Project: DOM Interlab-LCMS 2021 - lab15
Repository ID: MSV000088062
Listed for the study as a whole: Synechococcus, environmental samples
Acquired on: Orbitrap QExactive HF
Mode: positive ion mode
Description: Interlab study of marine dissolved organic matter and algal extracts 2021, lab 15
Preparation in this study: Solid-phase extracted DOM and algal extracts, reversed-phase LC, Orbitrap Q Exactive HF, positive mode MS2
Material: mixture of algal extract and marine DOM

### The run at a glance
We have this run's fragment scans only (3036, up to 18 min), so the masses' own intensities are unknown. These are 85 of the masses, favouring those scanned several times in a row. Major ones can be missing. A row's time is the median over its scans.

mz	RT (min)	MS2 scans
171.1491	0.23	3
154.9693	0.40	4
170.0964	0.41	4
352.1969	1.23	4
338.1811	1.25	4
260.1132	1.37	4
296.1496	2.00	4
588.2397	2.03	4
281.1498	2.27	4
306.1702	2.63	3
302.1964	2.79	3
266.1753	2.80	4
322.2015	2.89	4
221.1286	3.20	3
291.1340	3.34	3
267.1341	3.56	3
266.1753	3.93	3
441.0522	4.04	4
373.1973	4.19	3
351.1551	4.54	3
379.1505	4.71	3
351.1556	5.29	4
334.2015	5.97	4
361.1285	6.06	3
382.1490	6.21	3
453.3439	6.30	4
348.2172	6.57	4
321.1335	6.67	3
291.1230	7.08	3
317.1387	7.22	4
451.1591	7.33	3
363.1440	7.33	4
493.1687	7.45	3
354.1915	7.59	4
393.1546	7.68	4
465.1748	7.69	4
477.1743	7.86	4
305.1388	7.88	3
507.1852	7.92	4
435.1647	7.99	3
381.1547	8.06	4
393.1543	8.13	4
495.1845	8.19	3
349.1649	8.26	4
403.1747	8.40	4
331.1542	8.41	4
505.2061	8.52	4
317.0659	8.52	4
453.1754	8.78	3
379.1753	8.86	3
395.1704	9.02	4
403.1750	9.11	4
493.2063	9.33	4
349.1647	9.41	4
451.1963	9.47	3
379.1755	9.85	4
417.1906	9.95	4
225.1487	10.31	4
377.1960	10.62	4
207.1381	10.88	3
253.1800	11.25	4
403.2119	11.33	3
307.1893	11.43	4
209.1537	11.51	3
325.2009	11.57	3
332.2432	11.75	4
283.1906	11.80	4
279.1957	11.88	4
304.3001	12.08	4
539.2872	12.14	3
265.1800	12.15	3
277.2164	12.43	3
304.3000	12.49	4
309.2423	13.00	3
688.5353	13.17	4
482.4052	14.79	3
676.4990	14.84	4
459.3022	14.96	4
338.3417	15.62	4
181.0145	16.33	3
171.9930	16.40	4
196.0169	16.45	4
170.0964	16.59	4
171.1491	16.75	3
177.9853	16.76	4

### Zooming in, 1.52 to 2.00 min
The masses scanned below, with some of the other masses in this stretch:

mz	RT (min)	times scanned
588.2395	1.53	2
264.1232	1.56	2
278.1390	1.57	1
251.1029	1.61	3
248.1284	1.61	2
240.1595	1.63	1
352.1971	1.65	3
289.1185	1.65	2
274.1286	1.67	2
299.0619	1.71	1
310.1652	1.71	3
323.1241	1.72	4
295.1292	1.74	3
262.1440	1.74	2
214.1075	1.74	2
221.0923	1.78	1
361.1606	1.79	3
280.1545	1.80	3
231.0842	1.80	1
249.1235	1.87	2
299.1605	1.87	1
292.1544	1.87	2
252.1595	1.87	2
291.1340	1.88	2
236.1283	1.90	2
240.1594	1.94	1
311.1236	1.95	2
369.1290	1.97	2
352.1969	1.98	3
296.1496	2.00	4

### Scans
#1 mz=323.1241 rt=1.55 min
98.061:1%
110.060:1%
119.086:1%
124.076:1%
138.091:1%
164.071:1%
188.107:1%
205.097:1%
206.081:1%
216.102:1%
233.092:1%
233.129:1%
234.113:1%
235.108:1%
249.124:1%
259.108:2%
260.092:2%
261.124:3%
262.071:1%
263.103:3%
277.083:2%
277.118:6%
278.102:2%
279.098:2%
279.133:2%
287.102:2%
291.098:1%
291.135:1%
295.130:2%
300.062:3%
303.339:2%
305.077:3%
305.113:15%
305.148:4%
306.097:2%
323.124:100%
The ion is C15H19N2O6+.
Fragment ions:
- 98.061 C5H8NO+
- 110.060 C6H8NO+
- 119.086 C9H11+
- 124.076 C7H10NO+ (C8H9NO5 lost)
- 138.091 C8H12NO+ (C7H7NO5 lost)
- 164.071 C9H10NO2+ (C6H9NO4 lost)
- 188.107 C12H14NO+ (C3H5NO5 lost)
- 205.097 C11H13N2O2+ (C4H6O4 lost)
- 206.081 C11H12NO3+ (C4H7NO3 lost)
- 216.102 C13H14NO2+ (C2H5NO4 lost)
- 233.092 C12H13N2O3+ (C3H6O3 lost)
- 233.129 C13H17N2O2+ (C2H2O4 lost)
- 234.113 C13H16NO3+ (C2H3NO3 lost)
- 235.108 C12H15N2O3+ (C3H4O3 lost)
- 249.124 C13H17N2O3+ (C2H2O3 lost)
- 259.108 C14H15N2O3+ (CH2O2 + H2O lost)
- 260.092 C14H14NO4+ (CH5NO2 lost)
- 261.124 C14H17N2O3+ (CH2O3 lost)
- 263.103 C13H15N2O4+ (C2H4O2 lost)
- 277.083 C13H13N2O5+ (C2H6O lost)
- 277.118 C14H17N2O4+ (CH2O2 lost)
- 279.098 C13H15N2O5+ (C2H4O lost)
- 291.098 C14H15N2O5+ (CH4O lost)
- 295.130 C14H19N2O5+ (CO lost)
- 305.113 C15H17N2O5+ (H2O lost)
- 306.097 C15H16NO6+ (NH3 lost)
- 323.124 C15H19N2O6+ precursor

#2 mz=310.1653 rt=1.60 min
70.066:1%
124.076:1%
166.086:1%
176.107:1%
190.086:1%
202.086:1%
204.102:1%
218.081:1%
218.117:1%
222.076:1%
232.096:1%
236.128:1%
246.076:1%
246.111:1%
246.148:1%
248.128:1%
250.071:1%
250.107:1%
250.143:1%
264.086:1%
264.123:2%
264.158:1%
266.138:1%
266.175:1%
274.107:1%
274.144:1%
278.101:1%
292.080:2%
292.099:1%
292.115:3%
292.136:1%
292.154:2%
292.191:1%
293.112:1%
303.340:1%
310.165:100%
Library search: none. No formula scored well. Precursor loses H2O to 292.154, 2 H2O to 274.144. Fragments with one fitting formula: 124.076 C7H10NO+, 70.066 C4H8N+.

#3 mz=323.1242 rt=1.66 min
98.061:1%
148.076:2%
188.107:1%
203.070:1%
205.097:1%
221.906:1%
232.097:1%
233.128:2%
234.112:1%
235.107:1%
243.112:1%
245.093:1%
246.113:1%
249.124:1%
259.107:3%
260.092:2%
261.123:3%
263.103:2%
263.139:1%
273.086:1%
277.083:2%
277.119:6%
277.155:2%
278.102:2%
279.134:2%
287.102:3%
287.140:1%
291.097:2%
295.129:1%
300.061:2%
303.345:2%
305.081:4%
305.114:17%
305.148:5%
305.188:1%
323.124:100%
The ion is C15H19N2O6+.
Fragment ions:
- 98.061 C5H8NO+
- 148.076 C9H10NO+ (C6H9NO5 lost)
- 188.107 C12H14NO+ (C3H5NO5 lost)
- 203.070 C12H11O3+ (C3H8N2O3 lost)
- 205.097 C11H13N2O2+ (C4H6O4 lost)
- 232.097 C13H14NO3+ (C2H5NO3 lost)
- 233.128 C13H17N2O2+ (C2H2O4 lost)
- 243.112 C14H15N2O2+ (CH4O4 lost)
- 245.093 C13H13N2O3+ (C2H6O3 lost)
- 246.113 C14H16NO3+ (CH3NO3 lost)
- 249.124 C13H17N2O3+ (C2H2O3 lost)
- 259.107 C14H15N2O3+ (CH2O2 + H2O lost)
- 260.092 C14H14NO4+ (CH5NO2 lost)
- 261.123 C14H17N2O3+ (CH2O3 lost)
- 263.103 C13H15N2O4+ (C2H4O2 lost)
- 277.083 C13H13N2O5+ (C2H6O lost)
- 277.119 C14H17N2O4+ (CH2O2 lost)
- 279.134 C14H19N2O4+ (CO2 lost)
- 287.102 C15H15N2O4+ (2 H2O lost)
- 291.097 C14H15N2O5+ (CH4O lost)
- 295.129 C14H19N2O5+ (CO lost)
- 305.114 C15H17N2O5+ (H2O lost)
- 323.124 C15H19N2O6+ precursor

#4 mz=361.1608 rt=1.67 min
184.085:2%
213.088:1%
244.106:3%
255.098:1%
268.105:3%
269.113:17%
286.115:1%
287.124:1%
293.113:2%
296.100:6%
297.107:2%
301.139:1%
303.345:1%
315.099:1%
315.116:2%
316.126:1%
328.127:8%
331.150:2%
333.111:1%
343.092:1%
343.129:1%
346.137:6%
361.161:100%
Likely formula C15H24N2O8 ([M+H]+, ion C15H25N2O8+). Class: Carboxylic acids and derivatives.
Fragment ions:
- 213.088 C9H13N2O4+ (C6H12O4 lost)
- 244.106 C10H16N2O5+•
- 255.098 C11H15N2O5+ (C4H10O3 lost)
- 268.105 C12H16N2O5+•
- 269.113 C12H17N2O5+ (C3H8O3 lost)
- 287.124 C12H19N2O6+ (C3H6O2 lost)
- 293.113 C14H17N2O5+
- 296.100 C13H16N2O6+•
- 301.139 C13H21N2O6+ (C2H4O2 lost)
- 328.127 C14H20N2O7+•
- 331.150 C14H23N2O7+ (CH2O lost)
- 346.137 C14H22N2O8+•
- 361.161 C15H25N2O8+ precursor

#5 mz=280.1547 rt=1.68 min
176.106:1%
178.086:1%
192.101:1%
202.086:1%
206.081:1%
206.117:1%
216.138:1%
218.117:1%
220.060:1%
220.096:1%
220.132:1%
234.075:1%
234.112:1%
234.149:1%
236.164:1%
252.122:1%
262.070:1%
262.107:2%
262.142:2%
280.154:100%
Best ion formula, uncertain: C15H22NO4+.

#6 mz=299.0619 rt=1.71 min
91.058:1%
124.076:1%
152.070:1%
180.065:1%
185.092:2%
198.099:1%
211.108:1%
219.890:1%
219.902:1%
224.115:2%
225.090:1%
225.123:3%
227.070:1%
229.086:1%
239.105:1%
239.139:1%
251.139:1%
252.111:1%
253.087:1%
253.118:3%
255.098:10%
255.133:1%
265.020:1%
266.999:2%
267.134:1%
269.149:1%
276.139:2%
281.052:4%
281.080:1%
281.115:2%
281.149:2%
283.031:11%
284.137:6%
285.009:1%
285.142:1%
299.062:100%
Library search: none. No formula scored well. Precursor loses H2O to 281.052.

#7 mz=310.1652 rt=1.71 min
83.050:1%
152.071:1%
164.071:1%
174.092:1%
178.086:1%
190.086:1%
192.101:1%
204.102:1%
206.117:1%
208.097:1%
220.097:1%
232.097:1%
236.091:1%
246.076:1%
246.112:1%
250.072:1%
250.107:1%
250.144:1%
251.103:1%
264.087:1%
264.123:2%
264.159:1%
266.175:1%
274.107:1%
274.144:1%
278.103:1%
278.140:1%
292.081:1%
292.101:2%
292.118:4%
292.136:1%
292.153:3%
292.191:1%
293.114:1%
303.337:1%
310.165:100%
Best ion formula, uncertain: C16H24NO5+. This ion alone may not settle the call.

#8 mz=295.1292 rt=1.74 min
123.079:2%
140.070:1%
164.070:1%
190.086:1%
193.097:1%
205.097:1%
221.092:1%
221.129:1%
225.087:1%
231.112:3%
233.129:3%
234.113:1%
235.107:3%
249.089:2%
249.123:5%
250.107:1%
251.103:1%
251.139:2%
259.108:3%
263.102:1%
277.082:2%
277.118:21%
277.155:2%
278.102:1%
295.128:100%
The ion is C14H19N2O5+.
Fragment ions:
- 140.070 C7H10NO2+ (C7H9NO3 lost)
- 164.070 C9H10NO2+ (C5H9NO3 lost)
- 190.086 C11H12NO2+ (C3H7NO3 lost)
- 193.097 C10H13N2O2+ (C4H6O3 lost)
- 221.129 C12H17N2O2+ (C2H2O3 lost)
- 225.087 C10H13N2O4+ (C4H6O lost)
- 233.129 C13H17N2O2+ (CH2O3 lost)
- 234.113 C13H16NO3+ (CH3NO2 lost)
- 249.123 C13H17N2O3+ (CH2O2 lost)
- 251.103 C12H15N2O4+ (C2H4O lost)
- 259.108 C14H15N2O3+ (2 H2O lost)
- 263.102 C13H15N2O4+ (CH4O lost)
- 277.118 C14H17N2O4+ (H2O lost)
- 278.102 C14H16NO5+ (NH3 lost)
- 295.128 C14H19N2O5+ precursor

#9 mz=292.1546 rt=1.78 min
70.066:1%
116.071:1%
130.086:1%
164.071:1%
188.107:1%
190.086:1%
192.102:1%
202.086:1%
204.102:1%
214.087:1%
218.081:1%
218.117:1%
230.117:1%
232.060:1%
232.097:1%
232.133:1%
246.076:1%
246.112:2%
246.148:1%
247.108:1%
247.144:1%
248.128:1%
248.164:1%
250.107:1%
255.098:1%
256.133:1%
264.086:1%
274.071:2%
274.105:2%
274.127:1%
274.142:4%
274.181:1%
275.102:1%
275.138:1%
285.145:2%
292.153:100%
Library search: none. No formula scored well. Precursor loses C3H6 to 250.107, CO2 to 248.164, CH2O2 to 246.148, C2H4O2 to 232.133. Fragments with one fitting formula: 130.086 C6H12NO2+, 116.071 C5H10NO2+.

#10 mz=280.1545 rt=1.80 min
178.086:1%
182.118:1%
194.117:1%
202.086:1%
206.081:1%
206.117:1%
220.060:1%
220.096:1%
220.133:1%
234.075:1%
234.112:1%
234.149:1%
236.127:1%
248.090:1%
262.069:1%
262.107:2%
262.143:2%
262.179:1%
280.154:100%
The ion is C15H22NO4+.

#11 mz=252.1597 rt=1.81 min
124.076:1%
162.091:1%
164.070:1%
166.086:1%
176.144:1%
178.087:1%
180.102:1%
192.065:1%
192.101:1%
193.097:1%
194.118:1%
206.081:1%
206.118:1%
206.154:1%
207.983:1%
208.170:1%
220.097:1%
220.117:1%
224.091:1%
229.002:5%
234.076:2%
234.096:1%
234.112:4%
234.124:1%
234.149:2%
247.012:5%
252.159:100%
Best ion formula, uncertain: C14H22NO3+.

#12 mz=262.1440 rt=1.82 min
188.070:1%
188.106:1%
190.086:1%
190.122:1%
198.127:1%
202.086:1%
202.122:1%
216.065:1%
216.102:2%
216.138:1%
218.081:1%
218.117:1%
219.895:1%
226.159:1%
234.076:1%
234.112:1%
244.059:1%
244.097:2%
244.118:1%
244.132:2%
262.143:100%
The ion is C15H20NO3+.

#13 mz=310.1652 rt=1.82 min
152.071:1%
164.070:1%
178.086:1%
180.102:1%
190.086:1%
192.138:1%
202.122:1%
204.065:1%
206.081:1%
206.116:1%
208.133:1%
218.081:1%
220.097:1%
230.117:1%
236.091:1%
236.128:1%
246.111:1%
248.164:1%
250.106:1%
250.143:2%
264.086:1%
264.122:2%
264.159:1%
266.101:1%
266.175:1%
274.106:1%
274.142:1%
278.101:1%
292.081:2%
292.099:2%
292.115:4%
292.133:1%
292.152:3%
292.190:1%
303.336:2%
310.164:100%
Best ion formula, uncertain: C16H24NO5+. This ion alone may not settle the call.

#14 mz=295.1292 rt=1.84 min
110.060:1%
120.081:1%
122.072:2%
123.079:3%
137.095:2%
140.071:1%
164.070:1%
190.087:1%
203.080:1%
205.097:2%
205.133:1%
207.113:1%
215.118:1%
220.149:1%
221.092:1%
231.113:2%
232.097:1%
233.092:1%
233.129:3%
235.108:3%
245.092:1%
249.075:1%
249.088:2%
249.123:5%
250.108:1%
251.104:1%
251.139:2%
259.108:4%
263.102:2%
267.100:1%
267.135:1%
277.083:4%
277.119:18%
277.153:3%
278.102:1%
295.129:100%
The ion is C14H19N2O5+.
Fragment ions:
- 110.060 C6H8NO+ (C8H11NO4 lost)
- 120.081 C8H10N+ (C6H9NO5 lost)
- 140.071 C7H10NO2+ (C7H9NO3 lost)
- 164.070 C9H10NO2+ (C5H9NO3 lost)
- 190.087 C11H12NO2+ (C3H7NO3 lost)
- 205.097 C11H13N2O2+ (C3H6O3 lost)
- 205.133 C12H17N2O+ (C2H2O4 lost)
- 207.113 C11H15N2O2+ (C3H4O3 lost)
- 215.118 C13H15N2O+ (CH4O4 lost)
- 221.092 C11H13N2O3+ (C3H6O2 lost)
- 231.113 C13H15N2O2+ (CH2O2 + H2O lost)
- 232.097 C13H14NO3+ (CH5NO2 lost)
- 233.092 C12H13N2O3+ (C2H6O2 lost)
- 233.129 C13H17N2O2+ (CH2O3 lost)
- 235.108 C12H15N2O3+ (C2H4O2 lost)
- 245.092 C13H13N2O3+
- 249.088 C12H13N2O4+ (C2H6O lost)
- 249.123 C13H17N2O3+ (CH2O2 lost)
- 250.108 C13H16NO4+ (CH3NO lost)
- 251.139 C13H19N2O3+ (CO2 lost)
- 259.108 C14H15N2O3+ (2 H2O lost)
- 267.135 C13H19N2O4+ (CO lost)
- 277.119 C14H17N2O4+ (H2O lost)
- 278.102 C14H16NO5+ (NH3 lost)
- 295.129 C14H19N2O5+ precursor

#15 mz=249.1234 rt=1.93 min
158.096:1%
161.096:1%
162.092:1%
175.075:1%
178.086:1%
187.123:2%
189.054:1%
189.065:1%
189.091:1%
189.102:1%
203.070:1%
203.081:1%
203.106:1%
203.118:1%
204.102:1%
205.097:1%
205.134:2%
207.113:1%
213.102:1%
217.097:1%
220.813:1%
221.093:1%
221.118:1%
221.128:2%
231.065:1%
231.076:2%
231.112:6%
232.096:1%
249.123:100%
The ion is C13H17N2O3+.
Fragment ions:
- 158.096 C11H12N+ (C2H5NO3 lost)
- 161.096 C11H13O+ (C2H4N2O2 lost)
- 162.092 C10H12NO+ (C3H5NO2 lost)
- 175.075 C11H11O2+ (C2H6N2O lost)
- 178.086 C10H12NO2+ (C3H5NO lost)
- 187.123 C12H15N2+ (CH2O3 lost)
- 189.054 C11H9O3+ (C2H8N2 lost)
- 189.065 C10H9N2O2+ (C3H8O lost)
- 189.091 C12H13O2+ (CH4N2O lost)
- 189.102 C11H13N2O+ (C2H4O2 lost)
- 203.081 C11H11N2O2+ (C2H6O lost)
- 203.118 C12H15N2O+ (CH2O2 lost)
- 204.102 C12H14NO2+ (CH3NO lost)
- 205.097 C11H13N2O2+ (C2H4O lost)
- 205.134 C12H17N2O+ (CO2 lost)
- 207.113 C11H15N2O2+ (C2H2O lost)
- 213.102 C13H13N2O+ (2 H2O lost)
- 217.097 C12H13N2O2+ (CH4O lost)
- 221.093 C11H13N2O3+ (C2H4 lost)
- 221.128 C12H17N2O2+ (CO lost)
- 231.112 C13H15N2O2+ (H2O lost)
- 249.123 C13H17N2O3+ precursor

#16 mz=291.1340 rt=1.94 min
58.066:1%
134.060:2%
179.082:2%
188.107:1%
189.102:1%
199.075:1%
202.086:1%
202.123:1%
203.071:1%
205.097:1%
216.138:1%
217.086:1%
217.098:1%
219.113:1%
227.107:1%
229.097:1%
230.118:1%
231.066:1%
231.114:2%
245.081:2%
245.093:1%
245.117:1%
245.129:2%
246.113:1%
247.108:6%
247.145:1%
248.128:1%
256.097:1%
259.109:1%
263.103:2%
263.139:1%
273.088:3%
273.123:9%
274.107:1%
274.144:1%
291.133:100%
The ion is C15H19N2O4+.
Fragment ions:
- 58.066 C3H8N+
- 134.060 C8H8NO+ (C7H11NO3 lost)
- 179.082 C9H11N2O2+ (C6H8O2 lost)
- 188.107 C12H14NO+ (C3H5NO3 lost)
- 189.102 C11H13N2O+ (C4H6O3 lost)
- 199.075 C13H11O2+ (C2H8N2O2 lost)
- 202.086 C12H12NO2+ (C3H7NO2 lost)
- 202.123 C13H16NO+ (C2H3NO3 lost)
- 203.071 C12H11O3+ (C3H8N2O lost)
- 205.097 C11H13N2O2+ (C4H6O2 lost)
- 216.138 C14H18NO+ (CHNO3 lost)
- 217.086 C13H13O3+ (C2H6N2O lost)
- 217.098 C12H13N2O2+ (C3H6O2 lost)
- 219.113 C12H15N2O2+ (C3H4O2 lost)
- 229.097 C13H13N2O2+ (C2H6O2 lost)
- 230.118 C14H16NO2+ (CH3NO2 lost)
- 231.066 C13H11O4+ (C2H8N2 lost)
- 231.114 C13H15N2O2+ (C2H4O2 lost)
- 245.081 C14H13O4+ (CH6N2 lost)
- 245.093 C13H13N2O3+ (C2H6O lost)
- 245.129 C14H17N2O2+ (CH2O2 lost)
- 246.113 C14H16NO3+ (CH3NO lost)
- 247.108 C13H15N2O3+ (C2H4O lost)
- 247.145 C14H19N2O2+ (CO2 lost)
- 248.128 C14H18NO3+ (HNCO lost)
- 256.097 C15H14NO3+ (H2O + NH3 lost)
- 259.109 C14H15N2O3+ (CH4O lost)
- 263.103 C13H15N2O4+ (C2H4 lost)
- 263.139 C14H19N2O3+ (CO lost)
- 273.123 C15H17N2O3+ (H2O lost)
- 274.107 C15H16NO4+ (NH3 lost)
- 291.133 C15H19N2O4+ precursor

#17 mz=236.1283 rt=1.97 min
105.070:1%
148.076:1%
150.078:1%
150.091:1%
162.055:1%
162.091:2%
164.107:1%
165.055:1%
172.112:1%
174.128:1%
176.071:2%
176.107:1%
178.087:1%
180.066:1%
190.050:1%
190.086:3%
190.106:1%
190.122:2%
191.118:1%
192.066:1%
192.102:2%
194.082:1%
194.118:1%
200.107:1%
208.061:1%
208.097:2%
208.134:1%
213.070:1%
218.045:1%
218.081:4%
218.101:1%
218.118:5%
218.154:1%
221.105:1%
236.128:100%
The ion is C13H18NO3+.
Fragment ions:
- 105.070 C8H9+ (C5H9NO3 lost)
- 148.076 C9H10NO+ (C4H8O2 lost)
- 150.091 C9H12NO+ (C4H6O2 lost)
- 162.055 C9H8NO2+ (C4H10O lost)
- 162.091 C10H12NO+ (C3H6O2 lost)
- 164.107 C10H14NO+ (C3H4O2 lost)
- 165.055 C9H9O3+ (C4H9N lost)
- 172.112 C12H14N+ (CH2O2 + H2O lost)
- 174.128 C12H16N+ (CH2O3 lost)
- 176.071 C10H10NO2+ (C3H8O lost)
- 176.107 C11H14NO+ (C2H4O2 lost)
- 178.087 C10H12NO2+ (C3H6O lost)
- 180.066 C9H10NO3+ (C4H8 lost)
- 190.086 C11H12NO2+ (C2H6O lost)
- 190.122 C12H16NO+ (CH2O2 lost)
- 192.066 C10H10NO3+ (C3H8 lost)
- 192.102 C11H14NO2+ (C2H4O lost)
- 194.082 C10H12NO3+ (C3H6 lost)
- 194.118 C11H16NO2+ (C2H2O lost)
- 200.107 C13H14NO+ (2 H2O lost)
- 208.097 C11H14NO3+ (C2H4 lost)
- 208.134 C12H18NO2+ (CO lost)
- 218.118 C13H16NO2+ (H2O lost)
- 221.105 C12H15NO3+•
- 236.128 C13H18NO3+ precursor

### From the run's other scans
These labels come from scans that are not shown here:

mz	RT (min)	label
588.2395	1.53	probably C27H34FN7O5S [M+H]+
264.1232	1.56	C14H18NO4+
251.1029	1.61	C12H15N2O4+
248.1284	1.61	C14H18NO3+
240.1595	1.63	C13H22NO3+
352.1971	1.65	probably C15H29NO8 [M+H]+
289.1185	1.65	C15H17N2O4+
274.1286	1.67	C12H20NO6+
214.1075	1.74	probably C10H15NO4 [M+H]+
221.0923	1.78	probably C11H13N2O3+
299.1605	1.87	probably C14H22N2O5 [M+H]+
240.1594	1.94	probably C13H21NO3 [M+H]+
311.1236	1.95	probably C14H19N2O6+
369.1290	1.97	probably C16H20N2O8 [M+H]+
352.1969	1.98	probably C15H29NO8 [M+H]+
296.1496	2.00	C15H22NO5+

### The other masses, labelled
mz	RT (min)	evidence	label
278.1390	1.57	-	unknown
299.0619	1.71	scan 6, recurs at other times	unknown (perhaps background, or a peak's tail)
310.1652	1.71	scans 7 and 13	tentatively C16H24NO5+
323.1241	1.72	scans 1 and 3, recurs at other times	C15H19N2O6+ (perhaps background, or a peak's tail)
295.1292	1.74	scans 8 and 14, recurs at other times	C14H19N2O5+ (perhaps background, or a peak's tail)
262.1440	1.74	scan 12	probably C15H20NO3+
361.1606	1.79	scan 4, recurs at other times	probably C15H24N2O8 [M+H]+ (perhaps background, or a peak's tail)
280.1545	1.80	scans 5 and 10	tentatively C15H22NO4+
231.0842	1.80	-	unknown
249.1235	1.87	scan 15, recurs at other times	C13H17N2O3+ (perhaps background, or a peak's tail)
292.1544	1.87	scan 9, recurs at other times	unknown (perhaps background, or a peak's tail)
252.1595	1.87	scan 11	tentatively C14H22NO3+
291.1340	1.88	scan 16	C15H19N2O4+
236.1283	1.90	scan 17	C13H18NO3+